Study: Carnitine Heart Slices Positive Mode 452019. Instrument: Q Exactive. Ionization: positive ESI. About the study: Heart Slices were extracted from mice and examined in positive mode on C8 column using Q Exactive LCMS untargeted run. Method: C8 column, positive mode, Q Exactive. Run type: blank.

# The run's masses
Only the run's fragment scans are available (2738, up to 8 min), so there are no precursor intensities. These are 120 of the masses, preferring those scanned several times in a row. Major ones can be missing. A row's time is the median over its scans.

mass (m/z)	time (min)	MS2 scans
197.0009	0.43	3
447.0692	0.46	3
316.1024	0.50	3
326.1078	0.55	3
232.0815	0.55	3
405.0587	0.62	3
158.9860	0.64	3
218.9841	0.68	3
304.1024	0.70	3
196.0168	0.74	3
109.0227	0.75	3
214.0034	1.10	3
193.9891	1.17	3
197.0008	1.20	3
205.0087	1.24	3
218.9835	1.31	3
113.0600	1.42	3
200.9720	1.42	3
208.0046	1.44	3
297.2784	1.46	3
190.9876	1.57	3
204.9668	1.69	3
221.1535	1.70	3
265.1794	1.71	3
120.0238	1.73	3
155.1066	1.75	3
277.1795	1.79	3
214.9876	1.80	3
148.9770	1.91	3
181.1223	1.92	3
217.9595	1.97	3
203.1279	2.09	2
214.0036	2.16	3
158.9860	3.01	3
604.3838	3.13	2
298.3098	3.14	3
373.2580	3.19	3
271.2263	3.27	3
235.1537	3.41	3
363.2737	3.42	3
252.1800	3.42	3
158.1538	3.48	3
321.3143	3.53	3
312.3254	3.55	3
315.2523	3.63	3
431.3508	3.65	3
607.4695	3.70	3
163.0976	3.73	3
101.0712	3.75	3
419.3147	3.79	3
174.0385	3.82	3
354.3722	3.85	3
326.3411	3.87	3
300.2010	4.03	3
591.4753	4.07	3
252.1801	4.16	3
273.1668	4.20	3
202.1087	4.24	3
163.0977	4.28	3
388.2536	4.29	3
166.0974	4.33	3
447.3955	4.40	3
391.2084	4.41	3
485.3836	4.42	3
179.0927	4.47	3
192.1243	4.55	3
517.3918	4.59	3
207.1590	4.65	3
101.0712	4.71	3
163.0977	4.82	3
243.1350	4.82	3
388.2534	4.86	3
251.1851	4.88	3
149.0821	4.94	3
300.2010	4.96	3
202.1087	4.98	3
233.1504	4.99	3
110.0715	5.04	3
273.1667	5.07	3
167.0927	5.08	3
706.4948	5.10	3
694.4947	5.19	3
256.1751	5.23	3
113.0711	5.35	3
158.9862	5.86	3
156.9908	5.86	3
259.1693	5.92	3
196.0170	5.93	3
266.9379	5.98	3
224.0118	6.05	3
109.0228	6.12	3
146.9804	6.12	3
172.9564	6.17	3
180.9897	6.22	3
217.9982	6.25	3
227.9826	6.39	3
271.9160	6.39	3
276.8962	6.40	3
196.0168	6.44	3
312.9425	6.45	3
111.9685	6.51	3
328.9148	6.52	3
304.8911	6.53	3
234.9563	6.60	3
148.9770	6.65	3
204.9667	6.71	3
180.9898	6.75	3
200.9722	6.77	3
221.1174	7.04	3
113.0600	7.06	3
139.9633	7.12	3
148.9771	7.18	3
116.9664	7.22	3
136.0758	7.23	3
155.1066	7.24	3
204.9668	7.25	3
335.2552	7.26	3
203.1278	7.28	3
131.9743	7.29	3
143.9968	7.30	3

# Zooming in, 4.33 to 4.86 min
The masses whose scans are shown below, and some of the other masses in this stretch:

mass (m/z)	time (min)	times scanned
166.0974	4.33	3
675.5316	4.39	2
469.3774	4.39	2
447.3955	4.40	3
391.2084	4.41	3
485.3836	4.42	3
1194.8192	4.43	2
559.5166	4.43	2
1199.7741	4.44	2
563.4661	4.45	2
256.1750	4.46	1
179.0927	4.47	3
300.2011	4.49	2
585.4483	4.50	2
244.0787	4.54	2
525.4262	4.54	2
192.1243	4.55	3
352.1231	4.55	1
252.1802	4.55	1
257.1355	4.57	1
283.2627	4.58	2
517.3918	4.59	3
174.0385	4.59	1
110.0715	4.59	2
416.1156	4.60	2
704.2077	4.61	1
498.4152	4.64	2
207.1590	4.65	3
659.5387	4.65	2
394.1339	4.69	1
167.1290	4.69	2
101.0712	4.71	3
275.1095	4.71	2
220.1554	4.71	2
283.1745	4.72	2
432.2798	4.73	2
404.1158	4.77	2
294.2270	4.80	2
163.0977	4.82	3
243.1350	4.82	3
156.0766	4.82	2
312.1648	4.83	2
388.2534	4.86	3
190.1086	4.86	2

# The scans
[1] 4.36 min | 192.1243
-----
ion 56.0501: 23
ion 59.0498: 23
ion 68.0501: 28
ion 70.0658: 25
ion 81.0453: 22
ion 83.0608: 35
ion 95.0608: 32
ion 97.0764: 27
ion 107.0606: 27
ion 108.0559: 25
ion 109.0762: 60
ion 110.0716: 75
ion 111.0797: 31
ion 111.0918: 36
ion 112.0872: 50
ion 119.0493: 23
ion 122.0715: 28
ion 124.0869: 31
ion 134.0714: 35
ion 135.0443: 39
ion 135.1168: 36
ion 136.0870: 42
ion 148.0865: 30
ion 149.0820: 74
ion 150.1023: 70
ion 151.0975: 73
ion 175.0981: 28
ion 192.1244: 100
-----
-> Best ion formula, uncertain: C9H14N5+. Estimated probability 0.88.
Annotated peaks: 56.0501 C3H6N+; 68.0501 C4H6N+; 70.0658 C4H8N+; 81.0453 C4H5N2+; 83.0608 C4H7N2+; 95.0608 C5H7N2+; 97.0764 C5H9N2+; 107.0606 C6H7N2+; 108.0559 C5H6N3+; 109.0762 C6H9N2+; 110.0716 C5H8N3+; 111.0918 C6H11N2+; 112.0872 C5H10N3+; 122.0715 C6H8N3+; 124.0869 C6H10N3+; 134.0714 C7H8N3+; 136.0870 C7H10N3+; 148.0865 C8H10N3+; 149.0820 C7H9N4+; 150.1023 C8H12N3+; 151.0975 C7H11N4+; 175.0981 C9H11N4+; 192.1244 precursor

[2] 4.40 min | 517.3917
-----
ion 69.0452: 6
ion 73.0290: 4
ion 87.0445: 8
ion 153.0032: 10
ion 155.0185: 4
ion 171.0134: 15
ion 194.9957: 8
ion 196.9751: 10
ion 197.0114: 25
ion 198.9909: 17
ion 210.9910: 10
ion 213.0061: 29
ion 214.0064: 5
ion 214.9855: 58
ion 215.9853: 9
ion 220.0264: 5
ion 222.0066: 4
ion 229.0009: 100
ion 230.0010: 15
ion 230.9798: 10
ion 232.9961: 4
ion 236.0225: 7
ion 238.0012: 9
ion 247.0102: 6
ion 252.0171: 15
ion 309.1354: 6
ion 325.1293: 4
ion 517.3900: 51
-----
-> Small ions: 87.0445 C4H7O2+, 69.0452 C3H5N2+. No formula scored well. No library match.

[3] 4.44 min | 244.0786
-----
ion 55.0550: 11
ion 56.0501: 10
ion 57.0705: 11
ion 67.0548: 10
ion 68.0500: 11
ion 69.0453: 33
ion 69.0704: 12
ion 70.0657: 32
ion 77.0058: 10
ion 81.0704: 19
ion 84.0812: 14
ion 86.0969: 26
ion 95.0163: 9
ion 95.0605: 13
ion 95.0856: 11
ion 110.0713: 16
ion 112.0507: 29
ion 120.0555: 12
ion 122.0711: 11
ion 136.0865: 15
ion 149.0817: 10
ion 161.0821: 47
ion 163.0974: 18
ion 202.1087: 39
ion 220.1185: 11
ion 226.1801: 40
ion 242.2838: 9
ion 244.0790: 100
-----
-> Small ions: 161.0821 C8H9N4+, 136.0865 C7H10N3+, 122.0711 C6H8N3+, 120.0555 C6H6N3+, 110.0713 C5H8N3+, 95.0605 C5H7N2+, 86.0969 C5H12N+, 84.0812 C5H10N+, 70.0657 C4H8N+, 68.0500 C4H6N+, 67.0548 C5H7+, 57.0705 C4H9+, 56.0501 C3H6N+. Often a marker: 110.0713 (histidine immonium), 86.0969 (leucine or isoleucine immonium), 84.0812 (lysine or pipecolate immonium); isomers are possible. No formula scored well. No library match.

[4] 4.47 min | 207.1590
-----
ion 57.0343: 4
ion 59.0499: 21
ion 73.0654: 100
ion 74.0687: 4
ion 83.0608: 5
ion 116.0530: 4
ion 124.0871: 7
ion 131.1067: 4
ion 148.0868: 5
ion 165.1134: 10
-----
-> Likely formula C10H22O4 ([M+H]+, ion C10H23O4+). Estimated probability 0.94. Class: Organooxygen compounds.
Candidates for C10H22O4 [M+H]+, with the chance of each: 0.19 COCC(C)OCC(C)OCC(C)O; 0.06 2-[2-(2-methoxypropoxy)propoxy]propan-1-ol, COC(C)COC(C)COC(C)CO; 0.05 3-[3-(3-methoxypropoxy)propoxy]propan-1-ol, COCCCOCCCOCCCO; 0.70 not listed
Annotated peaks: 57.0343 C3H5O+; 59.0499 C3H7O+; 73.0654 C4H9O+; 131.1067 C7H15O2+

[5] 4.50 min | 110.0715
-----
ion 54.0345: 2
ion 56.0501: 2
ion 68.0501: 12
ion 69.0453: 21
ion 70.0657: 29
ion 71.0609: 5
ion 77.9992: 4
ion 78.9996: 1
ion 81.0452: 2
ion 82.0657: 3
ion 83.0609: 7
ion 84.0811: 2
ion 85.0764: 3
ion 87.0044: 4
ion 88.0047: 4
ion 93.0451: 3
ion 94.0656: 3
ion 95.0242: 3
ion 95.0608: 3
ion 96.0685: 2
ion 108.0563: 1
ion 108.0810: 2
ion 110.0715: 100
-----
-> The ion is C5H8N3+. Estimated probability 1.00.
Annotated peaks: 54.0345 C3H4N+; 56.0501 C3H6N+; 68.0501 C4H6N+; 69.0453 C3H5N2+; 70.0657 C4H8N+; 71.0609 C3H7N2+; 81.0452 C4H5N2+; 83.0609 C4H7N2+; 93.0451 C5H5N2+

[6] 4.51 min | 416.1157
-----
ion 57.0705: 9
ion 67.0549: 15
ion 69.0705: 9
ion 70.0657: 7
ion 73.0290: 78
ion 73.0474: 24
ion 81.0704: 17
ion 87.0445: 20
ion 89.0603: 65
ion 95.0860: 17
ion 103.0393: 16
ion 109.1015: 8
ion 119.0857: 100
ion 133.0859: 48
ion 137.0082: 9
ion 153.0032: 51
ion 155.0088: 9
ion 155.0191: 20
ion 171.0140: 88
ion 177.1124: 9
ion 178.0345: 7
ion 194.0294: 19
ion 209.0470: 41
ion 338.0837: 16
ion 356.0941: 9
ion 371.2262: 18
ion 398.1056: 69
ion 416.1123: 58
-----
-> Losses from the precursor: H2O to 398.1056. Formula candidates: C15H23NNaO11+, score 0.88. If right, neutral C15H23NO11, [M+Na]+. If C15H23NNaO11+: assigned ions: 398.1056 C15H21NNaO10+, 338.0837 C13H17NNaO8+, 194.0294 C5H8NO7+, 178.0345 C5H8NO6+, 177.1124 C8H17O4+, 137.0082 C3H5O6+, 133.0859 C6H13O3+, 119.0857 C9H11+, 109.1015 C8H13+, 103.0393 C4H7O3+, 95.0860 C7H11+, 89.0603 C4H9O2+, 87.0445 C4H7O2+, 81.0704 C6H9+, 73.0290 C3H5O2+, 70.0657 C4H8N+, 69.0705 C5H9+, 67.0549 C5H7+, 57.0705 C4H9+. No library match.

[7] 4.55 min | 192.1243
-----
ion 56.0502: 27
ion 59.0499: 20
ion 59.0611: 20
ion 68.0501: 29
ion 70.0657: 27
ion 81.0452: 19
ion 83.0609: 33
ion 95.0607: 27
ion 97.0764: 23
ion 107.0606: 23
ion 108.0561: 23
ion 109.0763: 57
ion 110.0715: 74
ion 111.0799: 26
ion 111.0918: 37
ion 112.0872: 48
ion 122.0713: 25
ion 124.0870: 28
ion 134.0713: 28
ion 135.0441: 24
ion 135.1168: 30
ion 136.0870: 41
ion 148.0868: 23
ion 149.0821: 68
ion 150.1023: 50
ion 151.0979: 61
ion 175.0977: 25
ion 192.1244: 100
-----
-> Best ion formula, uncertain: C9H14N5+. Estimated probability 0.88.
Annotated peaks: 56.0502 C3H6N+; 59.0611 C2H7N2+; 68.0501 C4H6N+; 70.0657 C4H8N+; 81.0452 C4H5N2+; 83.0609 C4H7N2+; 95.0607 C5H7N2+; 97.0764 C5H9N2+; 107.0606 C6H7N2+; 108.0561 C5H6N3+; 109.0763 C6H9N2+; 110.0715 C5H8N3+; 111.0918 C6H11N2+; 112.0872 C5H10N3+; 122.0713 C6H8N3+; 124.0870 C6H10N3+; 134.0713 C7H8N3+; 136.0870 C7H10N3+; 148.0868 C8H10N3+; 149.0821 C7H9N4+; 150.1023 C8H12N3+; 151.0979 C7H11N4+; 175.0977 C9H11N4+; 192.1244 precursor

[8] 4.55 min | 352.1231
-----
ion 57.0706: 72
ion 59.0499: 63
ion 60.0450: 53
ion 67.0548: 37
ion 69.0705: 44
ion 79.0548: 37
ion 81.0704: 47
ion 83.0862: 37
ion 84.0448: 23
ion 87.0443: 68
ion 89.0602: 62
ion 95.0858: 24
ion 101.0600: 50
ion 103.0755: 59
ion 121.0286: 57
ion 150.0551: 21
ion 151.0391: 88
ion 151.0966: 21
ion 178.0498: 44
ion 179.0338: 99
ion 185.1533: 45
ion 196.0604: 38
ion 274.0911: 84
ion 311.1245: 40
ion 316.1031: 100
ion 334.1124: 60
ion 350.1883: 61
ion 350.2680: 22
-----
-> The ion is C13H22NO10+. Estimated probability 0.99. Class: Organooxygen compounds.
Annotated peaks: 57.0706 C4H9+; 59.0499 C3H7O+; 60.0450 C2H6NO+; 67.0548 C5H7+; 69.0705 C5H9+; 79.0548 C6H7+; 81.0704 C6H9+; 83.0862 C6H11+; 84.0448 C4H6NO+; 87.0443 C4H7O2+; 89.0602 C4H9O2+; 95.0858 C7H11+; 101.0600 C5H9O2+; 103.0755 C5H11O2+; 121.0286 C7H5O2+; 150.0551 C8H8NO2+; 151.0391 C8H7O3+; 151.0966 C6H15O4+; 178.0498 C9H8NO3+; 179.0338 C9H7O4+; 316.1031 C13H18NO8+; 334.1124 C13H20NO9+

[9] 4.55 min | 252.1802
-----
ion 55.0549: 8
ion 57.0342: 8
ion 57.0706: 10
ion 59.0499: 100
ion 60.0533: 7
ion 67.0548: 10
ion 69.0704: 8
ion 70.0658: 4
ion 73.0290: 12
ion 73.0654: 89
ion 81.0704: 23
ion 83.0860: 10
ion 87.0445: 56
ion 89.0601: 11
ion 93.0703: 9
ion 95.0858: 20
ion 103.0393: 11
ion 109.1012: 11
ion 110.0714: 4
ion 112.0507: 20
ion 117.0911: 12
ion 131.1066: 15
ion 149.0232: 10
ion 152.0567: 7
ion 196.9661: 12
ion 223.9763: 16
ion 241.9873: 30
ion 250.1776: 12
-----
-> Likely formula C11H22O5 ([M+NH4]+, ion C11H26NO5+). Estimated probability 0.97.
Annotated peaks: 55.0549 C4H7+; 57.0342 C3H5O+; 57.0706 C4H9+; 59.0499 C3H7O+; 67.0548 C5H7+; 69.0704 C5H9+; 73.0290 C3H5O2+; 73.0654 C4H9O+; 81.0704 C6H9+; 83.0860 C6H11+; 87.0445 C4H7O2+; 89.0601 C4H9O2+; 93.0703 C7H9+; 95.0858 C7H11+; 103.0393 C4H7O3+; 109.1012 C8H13+; 117.0911 C6H13O2+; 131.1066 C7H15O2+

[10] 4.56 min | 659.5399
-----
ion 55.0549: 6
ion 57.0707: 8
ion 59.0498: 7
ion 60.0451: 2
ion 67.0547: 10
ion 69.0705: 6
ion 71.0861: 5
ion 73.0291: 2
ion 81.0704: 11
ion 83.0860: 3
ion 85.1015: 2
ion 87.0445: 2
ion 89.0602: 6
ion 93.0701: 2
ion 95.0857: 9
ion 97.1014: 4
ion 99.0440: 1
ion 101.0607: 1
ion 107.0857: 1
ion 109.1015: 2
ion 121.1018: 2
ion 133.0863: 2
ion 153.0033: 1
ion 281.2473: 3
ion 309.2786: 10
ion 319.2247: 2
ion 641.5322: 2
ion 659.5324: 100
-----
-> Losses from the precursor: H2O to 641.5322. Small ions: 133.0863 C6H13O3+, 121.1018 C9H13+, 109.1015 C8H13+, 107.0857 C8H11+, 99.0440 C5H7O2+, 97.1014 C7H13+, 95.0857 C7H11+, 93.0701 C7H9+, 89.0602 C4H9O2+, 87.0445 C4H7O2+, 85.1015 C6H13+, 83.0860 C6H11+, 81.0704 C6H9+, 73.0291 C3H5O2+, 71.0861 C5H11+, 69.0705 C5H9+, 67.0547 C5H7+, 60.0451 C2H6NO+, 59.0498 C3H7O+, 55.0549 C4H7+. Often a marker: 133.0863 (polyethylene glycol unit), 89.0602 (polyethylene glycol unit); isomers are possible. No formula scored well. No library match.

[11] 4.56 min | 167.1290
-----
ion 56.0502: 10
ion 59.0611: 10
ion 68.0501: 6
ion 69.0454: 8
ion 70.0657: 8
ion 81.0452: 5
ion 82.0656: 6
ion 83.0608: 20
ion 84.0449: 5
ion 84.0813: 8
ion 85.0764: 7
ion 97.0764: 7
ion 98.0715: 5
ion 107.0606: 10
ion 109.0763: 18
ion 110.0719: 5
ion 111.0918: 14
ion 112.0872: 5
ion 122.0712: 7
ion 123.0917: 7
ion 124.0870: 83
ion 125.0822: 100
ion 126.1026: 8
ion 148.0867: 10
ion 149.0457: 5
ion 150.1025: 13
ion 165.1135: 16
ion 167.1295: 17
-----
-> The ion is C8H15N4+. Estimated probability 0.96.
Annotated peaks: 56.0502 C3H6N+; 59.0611 C2H7N2+; 68.0501 C4H6N+; 69.0454 C3H5N2+; 70.0657 C4H8N+; 81.0452 C4H5N2+; 82.0656 C5H8N+; 83.0608 C4H7N2+; 84.0813 C5H10N+; 85.0764 C4H9N2+; 97.0764 C5H9N2+; 98.0715 C4H8N3+; 107.0606 C6H7N2+; 109.0763 C6H9N2+; 110.0719 C5H8N3+; 111.0918 C6H11N2+; 112.0872 C5H10N3+; 122.0712 C6H8N3+; 123.0917 C7H11N2+; 124.0870 C6H10N3+; 125.0822 C5H9N4+; 126.1026 C6H12N3+; 150.1025 C8H12N3+; 167.1295 precursor

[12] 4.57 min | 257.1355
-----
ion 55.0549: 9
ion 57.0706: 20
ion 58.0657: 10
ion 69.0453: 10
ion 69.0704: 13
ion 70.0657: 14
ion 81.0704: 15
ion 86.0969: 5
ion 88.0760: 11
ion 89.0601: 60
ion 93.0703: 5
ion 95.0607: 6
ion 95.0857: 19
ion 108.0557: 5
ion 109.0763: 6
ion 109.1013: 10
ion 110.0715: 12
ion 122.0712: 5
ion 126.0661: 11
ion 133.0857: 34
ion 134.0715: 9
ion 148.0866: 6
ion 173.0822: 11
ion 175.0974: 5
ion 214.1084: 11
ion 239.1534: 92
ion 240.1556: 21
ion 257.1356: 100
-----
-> Small ions: 148.0866 C8H10N3+, 126.0661 C5H8N3O+, 122.0712 C6H8N3+, 110.0715 C5H8N3+, 109.0763 C6H9N2+, 108.0557 C5H6N3+, 95.0857 C7H11+, 93.0703 C7H9+, 89.0601 C4H9O2+, 88.0760 C4H10NO+, 81.0704 C6H9+, 69.0704 C5H9+, 58.0657 C3H8N+, 57.0706 C4H9+, 55.0549 C4H7+. Often a marker: 89.0601 (polyethylene glycol unit); isomers are possible. No formula scored well. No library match.

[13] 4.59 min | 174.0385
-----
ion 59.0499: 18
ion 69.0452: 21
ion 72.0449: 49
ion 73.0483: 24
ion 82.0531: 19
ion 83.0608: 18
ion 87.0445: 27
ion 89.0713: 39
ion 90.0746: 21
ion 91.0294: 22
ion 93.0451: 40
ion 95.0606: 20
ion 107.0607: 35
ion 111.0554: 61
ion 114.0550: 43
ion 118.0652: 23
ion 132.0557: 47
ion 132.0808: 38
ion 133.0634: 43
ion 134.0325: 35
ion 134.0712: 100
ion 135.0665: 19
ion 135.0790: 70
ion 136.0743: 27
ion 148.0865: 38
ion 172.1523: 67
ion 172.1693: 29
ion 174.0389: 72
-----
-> Small ions: 114.0550 C5H8NO2+, 111.0554 C5H7N2O+, 107.0607 C6H7N2+, 95.0606 C5H7N2+, 87.0445 C4H7O2+, 72.0449 C3H6NO+, 69.0452 C3H5N2+. No formula scored well. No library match.

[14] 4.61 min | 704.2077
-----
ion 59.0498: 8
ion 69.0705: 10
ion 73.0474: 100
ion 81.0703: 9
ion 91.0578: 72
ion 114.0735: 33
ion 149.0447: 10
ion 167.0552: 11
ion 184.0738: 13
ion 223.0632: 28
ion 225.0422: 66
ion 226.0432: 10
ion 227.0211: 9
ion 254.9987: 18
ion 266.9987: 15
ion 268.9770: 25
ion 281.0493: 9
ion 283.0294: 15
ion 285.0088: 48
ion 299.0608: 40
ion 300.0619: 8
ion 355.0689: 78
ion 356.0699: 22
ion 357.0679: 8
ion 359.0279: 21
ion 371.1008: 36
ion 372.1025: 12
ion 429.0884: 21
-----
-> Likely siloxane background ion. Estimated probability 0.95.

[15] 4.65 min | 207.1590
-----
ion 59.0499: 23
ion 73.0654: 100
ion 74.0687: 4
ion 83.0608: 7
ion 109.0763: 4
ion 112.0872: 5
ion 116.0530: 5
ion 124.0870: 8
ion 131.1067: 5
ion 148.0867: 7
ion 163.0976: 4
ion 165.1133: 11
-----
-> Likely formula C10H22O4 ([M+H]+, ion C10H23O4+). Estimated probability 0.93. Class: Organooxygen compounds.
Candidates for C10H22O4 [M+H]+, with the chance of each: 0.19 COCC(C)OCC(C)OCC(C)O; 0.06 2-[2-(2-methoxypropoxy)propoxy]propan-1-ol, COC(C)COC(C)COC(C)CO; 0.05 3-[3-(3-methoxypropoxy)propoxy]propan-1-ol, COCCCOCCCOCCCO; 0.70 not listed
Annotated peaks: 59.0499 C3H7O+; 73.0654 C4H9O+; 131.1067 C7H15O2+; 163.0976 C7H15O4+; 165.1133 C7H17O4+

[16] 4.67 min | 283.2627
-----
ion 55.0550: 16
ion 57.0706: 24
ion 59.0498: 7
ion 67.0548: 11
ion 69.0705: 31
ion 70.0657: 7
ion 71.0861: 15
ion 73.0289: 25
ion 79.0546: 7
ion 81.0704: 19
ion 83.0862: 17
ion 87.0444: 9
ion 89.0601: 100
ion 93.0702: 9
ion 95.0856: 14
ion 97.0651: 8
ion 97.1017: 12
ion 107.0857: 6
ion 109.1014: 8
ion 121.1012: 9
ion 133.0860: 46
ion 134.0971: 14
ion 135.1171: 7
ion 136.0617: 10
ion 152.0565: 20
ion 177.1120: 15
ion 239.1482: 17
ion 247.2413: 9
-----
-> The ion is C18H35O2+. Estimated probability 1.00.
Annotated peaks: 55.0550 C4H7+; 57.0706 C4H9+; 59.0498 C3H7O+; 67.0548 C5H7+; 69.0705 C5H9+; 71.0861 C5H11+; 73.0289 C3H5O2+; 79.0546 C6H7+; 81.0704 C6H9+; 83.0862 C6H11+; 87.0444 C4H7O2+; 93.0702 C7H9+; 95.0856 C7H11+; 97.0651 C6H9O+; 97.1017 C7H13+; 107.0857 C8H11+; 109.1014 C8H13+; 121.1012 C9H13+; 135.1171 C10H15+; 247.2413 C18H31+

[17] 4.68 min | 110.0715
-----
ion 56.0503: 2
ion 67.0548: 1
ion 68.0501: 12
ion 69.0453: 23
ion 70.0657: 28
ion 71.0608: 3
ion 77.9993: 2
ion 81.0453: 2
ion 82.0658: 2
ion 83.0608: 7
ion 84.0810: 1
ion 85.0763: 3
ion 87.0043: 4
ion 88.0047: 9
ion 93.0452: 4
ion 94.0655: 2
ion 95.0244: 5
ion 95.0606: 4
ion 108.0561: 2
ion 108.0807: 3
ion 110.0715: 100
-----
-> The ion is C5H8N3+. Estimated probability 1.00.
Annotated peaks: 56.0503 C3H6N+; 68.0501 C4H6N+; 69.0453 C3H5N2+; 70.0657 C4H8N+; 71.0608 C3H7N2+; 81.0453 C4H5N2+; 83.0608 C4H7N2+; 93.0452 C5H5N2+

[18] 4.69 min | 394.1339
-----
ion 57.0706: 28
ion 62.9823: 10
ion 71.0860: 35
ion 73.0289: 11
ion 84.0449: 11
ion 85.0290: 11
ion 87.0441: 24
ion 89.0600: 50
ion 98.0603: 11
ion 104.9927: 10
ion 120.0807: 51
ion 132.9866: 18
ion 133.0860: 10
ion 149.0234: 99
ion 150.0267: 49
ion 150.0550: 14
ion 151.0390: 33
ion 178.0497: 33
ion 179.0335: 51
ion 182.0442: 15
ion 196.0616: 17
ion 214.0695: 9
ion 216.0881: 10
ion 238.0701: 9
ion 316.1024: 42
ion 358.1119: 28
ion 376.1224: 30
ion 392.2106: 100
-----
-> Likely formula C15H23NO11 ([M+H]+, ion C15H24NO11+). Estimated probability 0.95.
Annotated peaks: 57.0706 C4H9+; 71.0860 C5H11+; 73.0289 C3H5O2+; 84.0449 C4H6NO+; 85.0290 C4H5O2+; 87.0441 C4H7O2+; 89.0600 C4H9O2+; 98.0603 C5H8NO+; 120.0807 C8H10N+; 133.0860 C6H13O3+; 149.0234 C8H5O3+; 150.0550 C8H8NO2+; 151.0390 C8H7O3+; 178.0497 C9H8NO3+; 179.0335 C9H7O4+; 182.0442 C8H8NO4+; 196.0616 C9H10NO4+; 316.1024 C13H18NO8+

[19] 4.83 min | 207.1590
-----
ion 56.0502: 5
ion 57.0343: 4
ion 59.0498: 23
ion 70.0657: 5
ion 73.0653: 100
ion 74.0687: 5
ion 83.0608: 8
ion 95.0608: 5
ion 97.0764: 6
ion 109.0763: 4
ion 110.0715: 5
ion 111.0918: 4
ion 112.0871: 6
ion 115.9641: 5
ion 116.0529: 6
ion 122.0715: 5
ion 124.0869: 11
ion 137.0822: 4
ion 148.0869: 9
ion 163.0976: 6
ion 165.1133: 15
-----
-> Likely formula C10H22O4 ([M+H]+, ion C10H23O4+). Estimated probability 0.93.
Candidates for C10H22O4 [M+H]+, with the chance of each: 0.19 COCC(C)OCC(C)OCC(C)O; 0.06 2-[2-(2-methoxypropoxy)propoxy]propan-1-ol, COC(C)COC(C)COC(C)CO; 0.05 3-[3-(3-methoxypropoxy)propoxy]propan-1-ol, COCCCOCCCOCCCO; 0.70 not listed
Annotated peaks: 57.0343 C3H5O+; 59.0498 C3H7O+; 73.0653 C4H9O+; 163.0976 C7H15O4+; 165.1133 C7H17O4+

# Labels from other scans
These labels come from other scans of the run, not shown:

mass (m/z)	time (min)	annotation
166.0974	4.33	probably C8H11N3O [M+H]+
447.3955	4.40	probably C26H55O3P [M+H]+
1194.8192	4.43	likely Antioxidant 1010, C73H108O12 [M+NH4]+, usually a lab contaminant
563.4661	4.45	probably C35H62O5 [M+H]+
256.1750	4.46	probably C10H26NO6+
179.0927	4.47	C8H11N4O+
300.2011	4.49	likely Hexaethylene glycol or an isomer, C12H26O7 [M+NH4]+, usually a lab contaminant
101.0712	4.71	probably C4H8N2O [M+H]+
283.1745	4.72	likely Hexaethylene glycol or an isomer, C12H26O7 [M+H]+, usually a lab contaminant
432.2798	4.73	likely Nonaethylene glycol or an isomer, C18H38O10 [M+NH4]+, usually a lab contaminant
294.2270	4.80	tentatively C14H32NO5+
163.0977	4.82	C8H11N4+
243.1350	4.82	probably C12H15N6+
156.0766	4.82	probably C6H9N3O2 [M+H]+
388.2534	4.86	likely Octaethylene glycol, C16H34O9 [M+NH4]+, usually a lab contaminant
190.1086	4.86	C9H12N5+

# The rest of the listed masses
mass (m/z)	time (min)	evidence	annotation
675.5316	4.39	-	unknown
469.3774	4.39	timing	probably [M+Na]+ of the molecule that gives 447.3955 (C26H55O3P)
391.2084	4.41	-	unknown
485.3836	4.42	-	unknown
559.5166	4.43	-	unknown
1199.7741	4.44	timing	probably [M+Na]+ of the molecule that gives 1194.8192 (likely Antioxidant 1010), usually a lab contaminant
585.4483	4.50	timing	probably [M+Na]+ of the molecule that gives 563.4661 (C35H62O5)
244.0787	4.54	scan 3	unknown
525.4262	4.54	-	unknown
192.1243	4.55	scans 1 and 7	tentatively C9H14N5+
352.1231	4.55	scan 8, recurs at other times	C13H22NO10+ (perhaps background, or a peak's tail)
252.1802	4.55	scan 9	probably C11H22O5 [M+NH4]+
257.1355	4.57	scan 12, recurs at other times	unknown (perhaps background, or a peak's tail)
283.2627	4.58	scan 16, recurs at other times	C18H35O2+ (perhaps background, or a peak's tail)
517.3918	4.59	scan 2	unknown
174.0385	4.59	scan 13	unknown
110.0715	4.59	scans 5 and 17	C5H8N3+
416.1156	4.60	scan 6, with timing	probably [M+Na]+ of the molecule that gives 394.1339 (C15H23NO11)
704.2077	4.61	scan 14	probably a siloxane background ion
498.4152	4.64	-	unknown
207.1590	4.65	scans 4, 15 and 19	probably C10H22O4 [M+H]+
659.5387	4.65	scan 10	unknown
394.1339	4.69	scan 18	probably C15H23NO11 [M+H]+
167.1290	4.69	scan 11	C8H15N4+
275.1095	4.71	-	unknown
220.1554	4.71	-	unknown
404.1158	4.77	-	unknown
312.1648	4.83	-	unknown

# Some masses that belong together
- At 4.40 min, 2 masses probably come from one molecule, C26H55O3P: 447.3955 [M+H]+ and 469.3774 [M+Na]+.
- At 4.43 min, 2 masses probably come from one molecule, likely Antioxidant 1010 (C73H108O12), usually a lab contaminant: 1194.8192 [M+NH4]+ and 1199.7741 [M+Na]+.
- At 4.45 min, 2 masses probably come from one molecule, C35H62O5: 563.4661 [M+H]+ and 585.4483 [M+Na]+.
- At 4.69 min, 2 masses probably come from one molecule, C15H23NO11: 394.1339 [M+H]+ and 416.1156 [M+Na]+.